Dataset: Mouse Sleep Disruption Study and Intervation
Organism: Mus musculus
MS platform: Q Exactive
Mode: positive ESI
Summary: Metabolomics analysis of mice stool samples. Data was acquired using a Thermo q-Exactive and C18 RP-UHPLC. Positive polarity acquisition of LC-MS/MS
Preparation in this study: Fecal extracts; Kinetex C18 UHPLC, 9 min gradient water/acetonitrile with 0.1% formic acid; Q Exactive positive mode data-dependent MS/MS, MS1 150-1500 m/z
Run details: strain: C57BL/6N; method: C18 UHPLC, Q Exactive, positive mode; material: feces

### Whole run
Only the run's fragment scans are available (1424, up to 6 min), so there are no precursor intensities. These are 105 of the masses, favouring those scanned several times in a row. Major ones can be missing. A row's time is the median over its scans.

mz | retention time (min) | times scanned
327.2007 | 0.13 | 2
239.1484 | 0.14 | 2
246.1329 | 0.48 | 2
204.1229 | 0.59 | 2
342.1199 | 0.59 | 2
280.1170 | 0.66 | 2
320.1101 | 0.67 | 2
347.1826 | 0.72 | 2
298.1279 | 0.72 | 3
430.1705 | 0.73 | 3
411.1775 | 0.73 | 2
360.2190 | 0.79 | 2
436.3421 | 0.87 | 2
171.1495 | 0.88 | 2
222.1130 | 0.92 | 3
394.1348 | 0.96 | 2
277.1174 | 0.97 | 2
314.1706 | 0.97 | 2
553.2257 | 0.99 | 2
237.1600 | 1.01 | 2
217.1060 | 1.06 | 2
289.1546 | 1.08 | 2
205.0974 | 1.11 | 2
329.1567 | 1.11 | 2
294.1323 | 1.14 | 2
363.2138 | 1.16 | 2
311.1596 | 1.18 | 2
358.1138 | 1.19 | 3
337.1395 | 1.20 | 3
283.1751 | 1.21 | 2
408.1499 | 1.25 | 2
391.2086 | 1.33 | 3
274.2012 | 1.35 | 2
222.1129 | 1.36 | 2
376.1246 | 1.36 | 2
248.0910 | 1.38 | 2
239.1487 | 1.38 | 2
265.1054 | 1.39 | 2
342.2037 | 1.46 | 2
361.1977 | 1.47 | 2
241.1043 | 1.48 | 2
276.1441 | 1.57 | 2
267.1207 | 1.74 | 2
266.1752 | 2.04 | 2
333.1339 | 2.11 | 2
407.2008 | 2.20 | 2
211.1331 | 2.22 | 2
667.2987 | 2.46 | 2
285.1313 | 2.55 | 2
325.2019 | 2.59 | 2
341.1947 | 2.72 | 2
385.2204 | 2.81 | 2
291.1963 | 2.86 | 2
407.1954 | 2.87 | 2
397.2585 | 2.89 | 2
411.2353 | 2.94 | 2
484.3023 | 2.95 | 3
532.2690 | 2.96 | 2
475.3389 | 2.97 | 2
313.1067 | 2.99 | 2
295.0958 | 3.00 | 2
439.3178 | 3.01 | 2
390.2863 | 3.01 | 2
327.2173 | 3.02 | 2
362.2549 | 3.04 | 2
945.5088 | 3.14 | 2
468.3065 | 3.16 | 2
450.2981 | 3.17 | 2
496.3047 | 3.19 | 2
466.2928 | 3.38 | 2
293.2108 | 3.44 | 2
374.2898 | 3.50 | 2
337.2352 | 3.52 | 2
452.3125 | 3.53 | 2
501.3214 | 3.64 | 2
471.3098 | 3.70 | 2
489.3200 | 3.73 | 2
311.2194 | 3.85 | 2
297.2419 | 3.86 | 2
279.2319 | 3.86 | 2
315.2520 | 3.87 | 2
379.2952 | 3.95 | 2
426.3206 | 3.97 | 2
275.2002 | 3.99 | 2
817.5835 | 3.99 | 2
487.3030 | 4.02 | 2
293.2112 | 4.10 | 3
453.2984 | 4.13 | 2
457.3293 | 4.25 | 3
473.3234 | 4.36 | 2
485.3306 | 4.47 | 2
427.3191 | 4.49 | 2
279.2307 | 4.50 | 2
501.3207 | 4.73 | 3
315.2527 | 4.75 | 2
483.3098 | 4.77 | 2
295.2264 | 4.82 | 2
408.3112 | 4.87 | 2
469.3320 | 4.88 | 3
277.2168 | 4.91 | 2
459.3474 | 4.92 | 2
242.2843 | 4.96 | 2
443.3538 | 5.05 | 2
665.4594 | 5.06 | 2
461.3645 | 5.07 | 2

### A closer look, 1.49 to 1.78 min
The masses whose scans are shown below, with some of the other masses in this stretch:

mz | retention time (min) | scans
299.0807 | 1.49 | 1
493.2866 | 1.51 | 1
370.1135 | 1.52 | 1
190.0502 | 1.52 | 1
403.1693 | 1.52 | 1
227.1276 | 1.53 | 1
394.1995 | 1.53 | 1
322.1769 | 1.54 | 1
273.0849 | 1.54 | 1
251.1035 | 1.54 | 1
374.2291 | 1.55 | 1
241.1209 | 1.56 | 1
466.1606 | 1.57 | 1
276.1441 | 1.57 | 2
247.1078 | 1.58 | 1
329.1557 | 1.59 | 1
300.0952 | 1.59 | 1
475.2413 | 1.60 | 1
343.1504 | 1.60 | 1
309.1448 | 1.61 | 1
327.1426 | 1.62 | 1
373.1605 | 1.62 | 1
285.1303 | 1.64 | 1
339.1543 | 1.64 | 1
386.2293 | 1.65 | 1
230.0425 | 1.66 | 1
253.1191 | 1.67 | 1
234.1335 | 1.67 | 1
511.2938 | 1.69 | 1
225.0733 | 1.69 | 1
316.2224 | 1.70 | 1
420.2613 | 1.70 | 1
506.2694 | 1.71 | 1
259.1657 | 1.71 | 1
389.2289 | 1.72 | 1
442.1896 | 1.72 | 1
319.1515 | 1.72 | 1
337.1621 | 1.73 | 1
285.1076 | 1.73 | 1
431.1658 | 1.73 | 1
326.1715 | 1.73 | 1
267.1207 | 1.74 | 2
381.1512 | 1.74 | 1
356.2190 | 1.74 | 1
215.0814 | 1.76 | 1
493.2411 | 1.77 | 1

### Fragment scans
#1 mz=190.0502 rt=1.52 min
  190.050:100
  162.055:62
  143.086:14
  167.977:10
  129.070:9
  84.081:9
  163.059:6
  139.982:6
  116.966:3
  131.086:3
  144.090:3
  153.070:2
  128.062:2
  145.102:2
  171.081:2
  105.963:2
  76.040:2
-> Likely formula C10H7NO3 ([M+H]+, ion C10H8NO3+). Confidence 0.84.
Assigned peaks:
- 190.050 C10H8NO3+ precursor
- 162.055 C9H8NO2+
Candidates for C10H7NO3 [M+H]+, with the chance of each:
- Kynurenic acid, O=C(O)c1cc(=O)c2ccccc2[nH]1 (0.36)
- (8-hydroxyquinolin-2-yl) formate, O=COc1ccc2cccc(O)c2n1 (0.09)
- other (0.55)

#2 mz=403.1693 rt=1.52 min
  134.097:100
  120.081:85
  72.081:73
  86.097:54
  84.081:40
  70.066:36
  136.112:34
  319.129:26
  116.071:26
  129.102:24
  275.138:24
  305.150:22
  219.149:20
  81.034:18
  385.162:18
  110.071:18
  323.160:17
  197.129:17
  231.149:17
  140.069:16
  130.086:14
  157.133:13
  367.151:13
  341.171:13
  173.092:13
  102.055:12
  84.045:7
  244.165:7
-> Small ions: 173.092 C7H13N2O3+, 136.112 C9H14N+, 134.097 C9H12N+, 120.081 C8H10N+, 116.071 C5H10NO2+, 102.055 C4H8NO2+, 86.097 C5H12N+, 84.081 C5H10N+, 84.045 C4H6NO+, 72.081 C4H10N+, 70.066 C4H8N+. Commonly read as 120.081 (phenylalanine immonium), 86.097 (leucine or isoleucine immonium), 84.081 (lysine or pipecolate immonium), though other structures fit. Candidate ion formulas, none certain: C17H27N2O9+, score 0.19.

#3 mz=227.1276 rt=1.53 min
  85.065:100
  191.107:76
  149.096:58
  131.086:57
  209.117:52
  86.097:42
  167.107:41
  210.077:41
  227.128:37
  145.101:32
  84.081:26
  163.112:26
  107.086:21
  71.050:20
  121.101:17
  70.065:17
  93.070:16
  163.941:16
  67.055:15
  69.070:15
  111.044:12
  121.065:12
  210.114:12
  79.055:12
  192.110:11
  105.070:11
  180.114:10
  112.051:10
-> Losses from the precursor: H2O to 209.117, 2 H2O to 191.107, C2H4O2 to 167.107, CH2O2 + H2O to 163.112. Small ions: 107.086 C8H11+, 105.070 C8H9+, 93.070 C7H9+, 86.097 C5H12N+, 84.081 C5H10N+, 79.055 C6H7+, 71.050 C4H7O+, 70.065 C4H8N+, 69.070 C5H9+, 67.055 C5H7+. Commonly read as 86.097 (leucine or isoleucine immonium), 84.081 (lysine or pipecolate immonium), 70.065 (proline immonium), though other structures fit.

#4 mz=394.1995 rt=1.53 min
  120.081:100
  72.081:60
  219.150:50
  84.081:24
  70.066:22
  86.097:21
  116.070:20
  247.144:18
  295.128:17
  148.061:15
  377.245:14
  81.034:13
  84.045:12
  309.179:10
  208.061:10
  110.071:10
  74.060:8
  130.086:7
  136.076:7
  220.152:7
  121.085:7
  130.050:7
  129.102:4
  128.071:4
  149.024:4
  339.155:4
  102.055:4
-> Tentatively Val-Phe-Glu, CC(C)C(N)C(=O)NC(Cc1ccccc1)C(=O)NC(CCC(=O)O)C(=O)O or a related isomer (C19H27N3O6, [M+H]+). Confidence 0.53.
Assigned peaks:
- 295.128 C14H19N2O5+
- 247.144 C14H19N2O2+
- 219.150 C13H19N2O+
- 208.061 C10H10NO4+
- 148.061 C5H10NO4+
- 136.076 C8H10NO+
- 130.086 C6H12NO2+
- 130.050 C5H8NO3+
- 129.102 C6H13N2O+
- 128.071 C6H10NO2+
- 120.081 C8H10N+
- 116.070 C5H10NO2+
- 110.071 C5H8N3+
- 86.097 C5H12N+
- 84.081 C5H10N+
- 84.045 C4H6NO+
- 81.034 C5H5O+
- 74.060 C3H8NO+
- 72.081 C4H10N+
- 70.066 C4H8N+

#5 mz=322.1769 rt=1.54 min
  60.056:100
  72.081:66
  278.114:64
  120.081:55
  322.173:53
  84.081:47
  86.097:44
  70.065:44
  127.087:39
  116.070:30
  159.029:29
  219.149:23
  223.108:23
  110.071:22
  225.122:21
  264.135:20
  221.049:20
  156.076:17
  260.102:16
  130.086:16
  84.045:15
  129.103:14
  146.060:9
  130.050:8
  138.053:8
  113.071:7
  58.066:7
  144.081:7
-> Small ions: 156.076 C6H10N3O2+, 144.081 C10H10N+, 130.050 C5H8NO3+, 129.103 C6H13N2O+, 120.081 C8H10N+, 116.070 C5H10NO2+, 113.071 C5H9N2O+, 110.071 C5H8N3+, 86.097 C5H12N+, 84.081 C5H10N+, 84.045 C4H6NO+, 72.081 C4H10N+, 70.065 C4H8N+, 58.066 C3H8N+. Commonly read as 120.081 (phenylalanine immonium), 110.071 (histidine immonium), 86.097 (leucine or isoleucine immonium), though other structures fit. Candidate ion formulas, none certain: C16H24N3O4+, score 0.44.

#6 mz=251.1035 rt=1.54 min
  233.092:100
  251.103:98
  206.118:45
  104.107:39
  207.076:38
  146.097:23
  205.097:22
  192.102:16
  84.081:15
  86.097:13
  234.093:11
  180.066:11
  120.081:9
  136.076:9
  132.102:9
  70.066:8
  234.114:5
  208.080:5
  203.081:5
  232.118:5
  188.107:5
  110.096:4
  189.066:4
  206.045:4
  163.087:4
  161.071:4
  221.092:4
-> Composition C12H15N2O4+; not identified further. Confidence 0.96.
Assigned peaks:
- 251.103 C12H15N2O4+ precursor
- 233.092 C12H13N2O3+
- 221.092 C11H13N2O3+
- 207.076 C10H11N2O3+
- 206.045 C10H8NO4+
- 205.097 C11H13N2O2+
- 203.081 C11H11N2O2+
- 192.102 C11H14NO2+
- 189.066 C10H9N2O2+
- 180.066 C9H10NO3+
- 163.087 C9H11N2O+
- 161.071 C9H9N2O+
- 146.097 C10H12N+
- 136.076 C8H10NO+
- 120.081 C8H10N+
- 110.096 C7H12N+
- 84.081 C5H10N+
- 70.066 C4H8N+

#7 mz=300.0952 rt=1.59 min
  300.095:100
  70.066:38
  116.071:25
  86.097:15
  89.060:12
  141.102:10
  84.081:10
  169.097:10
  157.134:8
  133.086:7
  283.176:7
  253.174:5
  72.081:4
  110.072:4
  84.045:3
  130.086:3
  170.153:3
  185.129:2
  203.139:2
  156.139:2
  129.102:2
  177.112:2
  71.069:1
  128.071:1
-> Composition C13H15N3NaO4+; not identified further. This ion alone may not settle the call. Confidence 0.91.
Assigned peaks:
- 300.095 C13H15N3NaO4+ precursor
- 169.097 C8H13N2O2+
- 141.102 C7H13N2O+
- 130.086 C6H12NO2+
- 116.071 C5H10NO2+
- 110.072 C5H8N3+
- 89.060 C4H9O2+
- 86.097 C5H12N+
- 84.081 C5H10N+
- 84.045 C4H6NO+
- 72.081 C4H10N+
- 70.066 C4H8N+

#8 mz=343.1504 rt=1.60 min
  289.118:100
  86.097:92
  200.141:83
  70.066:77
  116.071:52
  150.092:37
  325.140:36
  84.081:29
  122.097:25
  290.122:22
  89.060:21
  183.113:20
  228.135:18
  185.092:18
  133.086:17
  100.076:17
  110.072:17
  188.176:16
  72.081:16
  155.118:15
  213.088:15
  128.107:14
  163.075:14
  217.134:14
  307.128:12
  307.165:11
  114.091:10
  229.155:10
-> Losses from the precursor: H2O to 325.140, 3 H2O to 289.118. Candidate ion formulas, none certain: C15H23N2O7+, score 0.75. The first would be C15H22N2O7 as [M+H]+. If C15H23N2O7+: assigned product ions: 325.140 C15H21N2O6+, 307.128 C15H19N2O5+, 289.118 C15H17N2O4+, 229.155 C11H21N2O3+, 217.134 C13H17N2O+, 213.088 C9H13N2O4+, 185.092 C8H13N2O3+, 183.113 C9H15N2O2+, 163.075 C10H11O2+, 155.118 C8H15N2O+, 150.092 C9H12NO+, 128.107 C7H14NO+, 122.097 C8H12N+, 116.071 C5H10NO2+, 114.091 C6H12NO+, 100.076 C5H10NO+, 89.060 C4H9O2+, 86.097 C5H12N+, 84.081 C5H10N+, 72.081 C4H10N+, 70.066 C4H8N+.

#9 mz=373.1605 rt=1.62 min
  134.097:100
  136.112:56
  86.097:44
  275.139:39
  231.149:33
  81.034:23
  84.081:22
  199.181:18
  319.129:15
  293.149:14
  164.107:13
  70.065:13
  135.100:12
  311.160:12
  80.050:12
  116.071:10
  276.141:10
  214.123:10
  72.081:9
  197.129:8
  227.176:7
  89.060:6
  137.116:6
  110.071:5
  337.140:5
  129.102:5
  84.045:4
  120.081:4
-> Ion formula probably C16H25N2O8+. Confidence 0.67.
Assigned peaks:
- 337.140 C16H21N2O6+
- 319.129 C16H19N2O5+
- 311.160 C15H23N2O5+
- 293.149 C15H21N2O4+
- 275.139 C15H19N2O3+
- 231.149 C14H19N2O+
- 227.176 C12H23N2O2+
- 214.123 C14H16NO+
- 197.129 C10H17N2O2+
- 164.107 C10H14NO+
- 136.112 C9H14N+
- 134.097 C9H12N+
- 129.102 C6H13N2O+
- 116.071 C5H10NO2+
- 89.060 C4H9O2+
- 86.097 C5H12N+
- 84.081 C5H10N+
- 84.045 C4H6NO+
- 81.034 C5H5O+
- 80.050 C5H6N+
- 72.081 C4H10N+
- 70.065 C4H8N+

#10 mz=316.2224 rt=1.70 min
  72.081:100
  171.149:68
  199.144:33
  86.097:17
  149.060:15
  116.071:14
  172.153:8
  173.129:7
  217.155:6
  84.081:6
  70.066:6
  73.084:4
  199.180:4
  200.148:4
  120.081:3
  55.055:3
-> [M+H]+ of C15H29N3O4; probably CC(C)C(N)C(=O)NC(C(=O)NC(C(=O)O)C(C)C)C(C)C or a near isomer. Confidence 0.71.
Assigned peaks:
- 217.155 C10H21N2O3+
- 199.144 C10H19N2O2+
- 173.129 C8H17N2O2+
- 171.149 C9H19N2O+
- 149.060 C9H9O2+
- 116.071 C5H10NO2+
- 86.097 C5H12N+
- 84.081 C5H10N+
- 72.081 C4H10N+
- 70.066 C4H8N+

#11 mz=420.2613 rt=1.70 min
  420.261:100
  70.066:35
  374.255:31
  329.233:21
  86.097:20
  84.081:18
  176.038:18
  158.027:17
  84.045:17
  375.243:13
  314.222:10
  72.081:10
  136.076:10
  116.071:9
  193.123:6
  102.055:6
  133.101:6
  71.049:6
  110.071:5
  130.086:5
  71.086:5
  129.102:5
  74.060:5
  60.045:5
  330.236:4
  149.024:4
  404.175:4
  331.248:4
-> Losses from the precursor: CH2O2 to 374.255. Small ions: 116.071 C5H10NO2+, 110.071 C5H8N3+, 102.055 C4H8NO2+, 86.097 C5H12N+, 84.081 C5H10N+, 84.045 C4H6NO+, 74.060 C3H8NO+, 72.081 C4H10N+, 71.086 C5H11+, 71.049 C4H7O+, 70.066 C4H8N+, 60.045 C2H6NO+. Commonly read as 110.071 (histidine immonium), 86.097 (leucine or isoleucine immonium), 84.081 (lysine or pipecolate immonium), though other structures fit. Candidate ion formulas, none certain: C21H34N5O4+, score 0.22.

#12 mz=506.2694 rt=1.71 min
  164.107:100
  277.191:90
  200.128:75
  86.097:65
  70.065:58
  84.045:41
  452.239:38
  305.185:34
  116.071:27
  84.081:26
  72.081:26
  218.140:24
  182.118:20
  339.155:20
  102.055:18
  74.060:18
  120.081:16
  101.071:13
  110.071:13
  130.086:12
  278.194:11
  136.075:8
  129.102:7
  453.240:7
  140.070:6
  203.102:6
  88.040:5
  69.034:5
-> Losses from the precursor: 3 H2O to 452.239. Small ions: 120.081 C8H10N+, 116.071 C5H10NO2+, 110.071 C5H8N3+, 102.055 C4H8NO2+, 101.071 C4H9N2O+, 88.040 C3H6NO2+, 86.097 C5H12N+, 84.081 C5H10N+, 84.045 C4H6NO+, 74.060 C3H8NO+, 72.081 C4H10N+, 70.065 C4H8N+, 69.034 C4H5O+. Commonly read as 120.081 (phenylalanine immonium), 86.097 (leucine or isoleucine immonium), 84.081 (lysine or pipecolate immonium), though other structures fit.

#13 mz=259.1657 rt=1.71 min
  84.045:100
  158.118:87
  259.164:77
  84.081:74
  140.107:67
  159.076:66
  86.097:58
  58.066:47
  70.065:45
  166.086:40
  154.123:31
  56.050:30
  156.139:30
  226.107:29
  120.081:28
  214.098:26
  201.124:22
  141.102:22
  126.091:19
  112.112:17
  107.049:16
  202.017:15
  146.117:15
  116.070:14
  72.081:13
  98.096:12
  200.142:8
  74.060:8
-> Ion formula probably C12H23N2O4+. Confidence 0.70.
Assigned peaks:
- 259.164 C12H23N2O4+ precursor
- 201.124 C9H17N2O3+
- 166.086 C9H12NO2+
- 159.076 C6H11N2O3+
- 158.118 C8H16NO2+
- 156.139 C9H18NO+
- 154.123 C9H16NO+
- 146.117 C7H16NO2+
- 141.102 C7H13N2O+
- 140.107 C8H14NO+
- 126.091 C7H12NO+
- 120.081 C8H10N+
- 116.070 C5H10NO2+
- 112.112 C7H14N+
- 107.049 C7H7O+
- 98.096 C6H12N+
- 86.097 C5H12N+
- 84.081 C5H10N+
- 84.045 C4H6NO+
- 74.060 C3H8NO+
- 72.081 C4H10N+
- 70.065 C4H8N+
- 58.066 C3H8N+
- 56.050 C3H6N+

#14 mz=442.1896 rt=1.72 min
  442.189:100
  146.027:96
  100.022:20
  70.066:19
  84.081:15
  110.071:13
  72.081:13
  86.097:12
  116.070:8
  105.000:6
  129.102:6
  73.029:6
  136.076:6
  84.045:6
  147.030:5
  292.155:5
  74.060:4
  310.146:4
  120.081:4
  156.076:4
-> Small ions: 116.070 C5H10NO2+, 86.097 C5H12N+, 84.081 C5H10N+, 84.045 C4H6NO+, 73.029 C3H5O2+, 72.081 C4H10N+, 70.066 C4H8N+. Commonly read as 84.081 (lysine or pipecolate immonium), 70.066 (proline immonium), though other structures fit.

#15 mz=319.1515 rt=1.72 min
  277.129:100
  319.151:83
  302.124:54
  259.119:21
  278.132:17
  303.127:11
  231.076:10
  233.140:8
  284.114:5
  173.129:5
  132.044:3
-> Ion formula probably C14H19N6O3+. Confidence 0.77.
Assigned peaks:
- 319.151 C14H19N6O3+ precursor
- 302.124 C14H16N5O3+
- 284.114 C14H14N5O2+
- 277.129 C13H17N4O3+
- 259.119 C13H15N4O2+
- 233.140 C12H17N4O+
- 231.076 C12H11N2O3+

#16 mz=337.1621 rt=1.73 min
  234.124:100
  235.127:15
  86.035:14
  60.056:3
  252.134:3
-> Ion formula probably C14H21N6O4+. This ion alone may not settle the call. Confidence 0.70.
Assigned peaks:
- 234.124 C12H16N3O2+

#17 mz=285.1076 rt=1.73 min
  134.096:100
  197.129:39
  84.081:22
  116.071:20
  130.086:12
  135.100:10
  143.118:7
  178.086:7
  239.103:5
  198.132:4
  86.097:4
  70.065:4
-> Level 4: C12H16N2O6 | [M+H]+.
Assigned peaks:
- 239.103 C11H15N2O4+
- 197.129 C10H17N2O2+
- 178.086 C10H12NO2+
- 134.096 C9H12N+
- 130.086 C6H12NO2+
- 116.071 C5H10NO2+
- 86.097 C5H12N+
- 84.081 C5H10N+

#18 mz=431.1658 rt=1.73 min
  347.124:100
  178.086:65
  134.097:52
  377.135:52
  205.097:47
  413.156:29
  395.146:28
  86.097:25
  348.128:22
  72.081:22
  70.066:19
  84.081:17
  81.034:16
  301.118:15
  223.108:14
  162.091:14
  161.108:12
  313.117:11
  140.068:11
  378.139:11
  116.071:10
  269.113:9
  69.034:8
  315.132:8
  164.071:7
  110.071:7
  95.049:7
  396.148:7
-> Losses from the precursor: H2O to 413.156, 2 H2O to 395.146, 3 H2O to 377.135. Candidate ion formulas, none certain: C18H27N2O10+, score 0.72. The first would be C18H26N2O10 as [M+H]+. If C18H27N2O10+: fragments: 413.156 C18H25N2O9+, 395.146 C18H23N2O8+, 377.135 C18H21N2O7+, 347.124 C17H19N2O6+, 313.117 C17H17N2O4+, 301.118 C16H17N2O4+, 269.113 C12H17N2O5+, 223.108 C11H15N2O3+, 205.097 C11H13N2O2+, 178.086 C10H12NO2+, 164.071 C9H10NO2+, 162.091 C10H12NO+, 161.108 C10H13N2+, 134.097 C9H12N+, 116.071 C5H10NO2+, 95.049 C6H7O+, 86.097 C5H12N+, 84.081 C5H10N+, 81.034 C5H5O+, 72.081 C4H10N+, 70.066 C4H8N+, 69.034 C4H5O+.

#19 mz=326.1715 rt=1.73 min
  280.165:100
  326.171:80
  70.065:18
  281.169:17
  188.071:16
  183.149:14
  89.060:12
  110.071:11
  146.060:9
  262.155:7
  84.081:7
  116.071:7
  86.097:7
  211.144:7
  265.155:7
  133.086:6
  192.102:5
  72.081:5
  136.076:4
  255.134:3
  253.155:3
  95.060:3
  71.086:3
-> Likely formula C15H23N3O5 ([M+H]+, ion C15H24N3O5+). Confidence 0.71.
Assigned peaks:
- 326.171 C15H24N3O5+ precursor
- 280.165 C14H22N3O3+
- 265.155 C14H21N2O3+
- 262.155 C14H20N3O2+
- 211.144 C11H19N2O2+
- 192.102 C11H14NO2+
- 183.149 C10H19N2O+
- 146.060 C9H8NO+
- 116.071 C5H10NO2+
- 110.071 C5H8N3+
- 89.060 C4H9O2+
- 86.097 C5H12N+
- 84.081 C5H10N+
- 72.081 C4H10N+
- 70.065 C4H8N+

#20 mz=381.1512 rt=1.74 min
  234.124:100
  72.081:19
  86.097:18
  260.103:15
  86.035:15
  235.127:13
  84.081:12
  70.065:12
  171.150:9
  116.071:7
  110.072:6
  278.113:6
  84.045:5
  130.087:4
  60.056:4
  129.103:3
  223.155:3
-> Small ions: 171.150 C9H19N2O+, 116.071 C5H10NO2+, 86.097 C5H12N+, 84.081 C5H10N+, 84.045 C4H6NO+, 72.081 C4H10N+, 70.065 C4H8N+. Commonly read as 86.097 (leucine or isoleucine immonium), though other structures fit.

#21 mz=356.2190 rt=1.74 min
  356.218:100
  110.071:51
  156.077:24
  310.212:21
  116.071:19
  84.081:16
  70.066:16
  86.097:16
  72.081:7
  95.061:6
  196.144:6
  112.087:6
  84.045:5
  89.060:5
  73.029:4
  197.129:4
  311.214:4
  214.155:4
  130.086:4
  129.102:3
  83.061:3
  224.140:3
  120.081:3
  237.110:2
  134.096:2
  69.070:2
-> Likely formula C17H29N3O5 ([M+H]+, ion C17H30N3O5+). Confidence 0.79.
Assigned peaks:
- 356.218 C17H30N3O5+ precursor
- 310.212 C16H28N3O3+
- 224.140 C11H18N3O2+
- 214.155 C10H20N3O2+
- 197.129 C10H17N2O2+
- 196.144 C10H18N3O+
- 156.077 C6H10N3O2+
- 130.086 C6H12NO2+
- 129.102 C6H13N2O+
- 120.081 C8H10N+
- 116.071 C5H10NO2+
- 112.087 C5H10N3+
- 110.071 C5H8N3+
- 95.061 C5H7N2+
- 86.097 C5H12N+
- 84.081 C5H10N+
- 84.045 C4H6NO+
- 83.061 C4H7N2+
- 73.029 C3H5O2+
- 72.081 C4H10N+
- 70.066 C4H8N+

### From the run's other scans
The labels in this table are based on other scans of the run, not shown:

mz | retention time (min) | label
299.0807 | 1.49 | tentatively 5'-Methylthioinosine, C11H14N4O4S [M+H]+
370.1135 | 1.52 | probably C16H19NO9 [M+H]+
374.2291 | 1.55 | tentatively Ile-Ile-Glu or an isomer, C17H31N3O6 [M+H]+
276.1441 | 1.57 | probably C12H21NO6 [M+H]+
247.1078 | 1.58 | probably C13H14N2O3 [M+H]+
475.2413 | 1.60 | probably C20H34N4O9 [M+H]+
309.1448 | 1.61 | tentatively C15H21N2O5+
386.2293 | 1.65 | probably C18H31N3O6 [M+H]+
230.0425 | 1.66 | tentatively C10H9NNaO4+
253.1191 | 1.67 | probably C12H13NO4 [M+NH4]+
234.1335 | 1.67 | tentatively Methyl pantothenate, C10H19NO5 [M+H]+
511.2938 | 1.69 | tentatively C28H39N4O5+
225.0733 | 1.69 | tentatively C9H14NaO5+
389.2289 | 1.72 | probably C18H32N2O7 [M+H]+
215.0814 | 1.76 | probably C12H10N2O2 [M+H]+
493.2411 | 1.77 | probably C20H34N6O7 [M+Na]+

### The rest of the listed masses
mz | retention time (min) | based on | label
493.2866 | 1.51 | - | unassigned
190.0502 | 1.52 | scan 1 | probably C10H7NO3 [M+H]+
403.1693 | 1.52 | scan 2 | unassigned
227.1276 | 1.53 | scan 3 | unassigned
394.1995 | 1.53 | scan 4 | tentatively Val-Phe-Glu or an isomer, C19H27N3O6 [M+H]+
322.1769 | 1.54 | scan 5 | unassigned
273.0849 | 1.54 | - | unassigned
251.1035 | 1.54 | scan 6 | C12H15N2O4+
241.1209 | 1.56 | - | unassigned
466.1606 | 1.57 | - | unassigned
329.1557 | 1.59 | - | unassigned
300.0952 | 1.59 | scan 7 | probably C13H15N3NaO4+
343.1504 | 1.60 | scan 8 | unassigned
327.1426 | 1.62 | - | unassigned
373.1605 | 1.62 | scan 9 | tentatively C16H25N2O8+
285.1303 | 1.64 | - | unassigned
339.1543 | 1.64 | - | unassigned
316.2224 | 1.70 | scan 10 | likely CC(C)C(N)C(=O)NC(C(=O)NC(C(=O)O)C(C)C)C(C)C or an isomer, C15H29N3O4 [M+H]+
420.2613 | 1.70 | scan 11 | unassigned
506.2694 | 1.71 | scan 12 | unassigned
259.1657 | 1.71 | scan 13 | tentatively C12H23N2O4+
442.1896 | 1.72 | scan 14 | unassigned
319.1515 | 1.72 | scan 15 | tentatively C14H19N6O3+
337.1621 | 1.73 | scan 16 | tentatively C14H21N6O4+
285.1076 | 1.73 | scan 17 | probably C12H16N2O6 [M+H]+
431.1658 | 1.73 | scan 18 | unassigned
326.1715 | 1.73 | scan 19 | probably C15H23N3O5 [M+H]+
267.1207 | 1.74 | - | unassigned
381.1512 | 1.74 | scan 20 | unassigned
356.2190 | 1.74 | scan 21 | probably C17H29N3O5 [M+H]+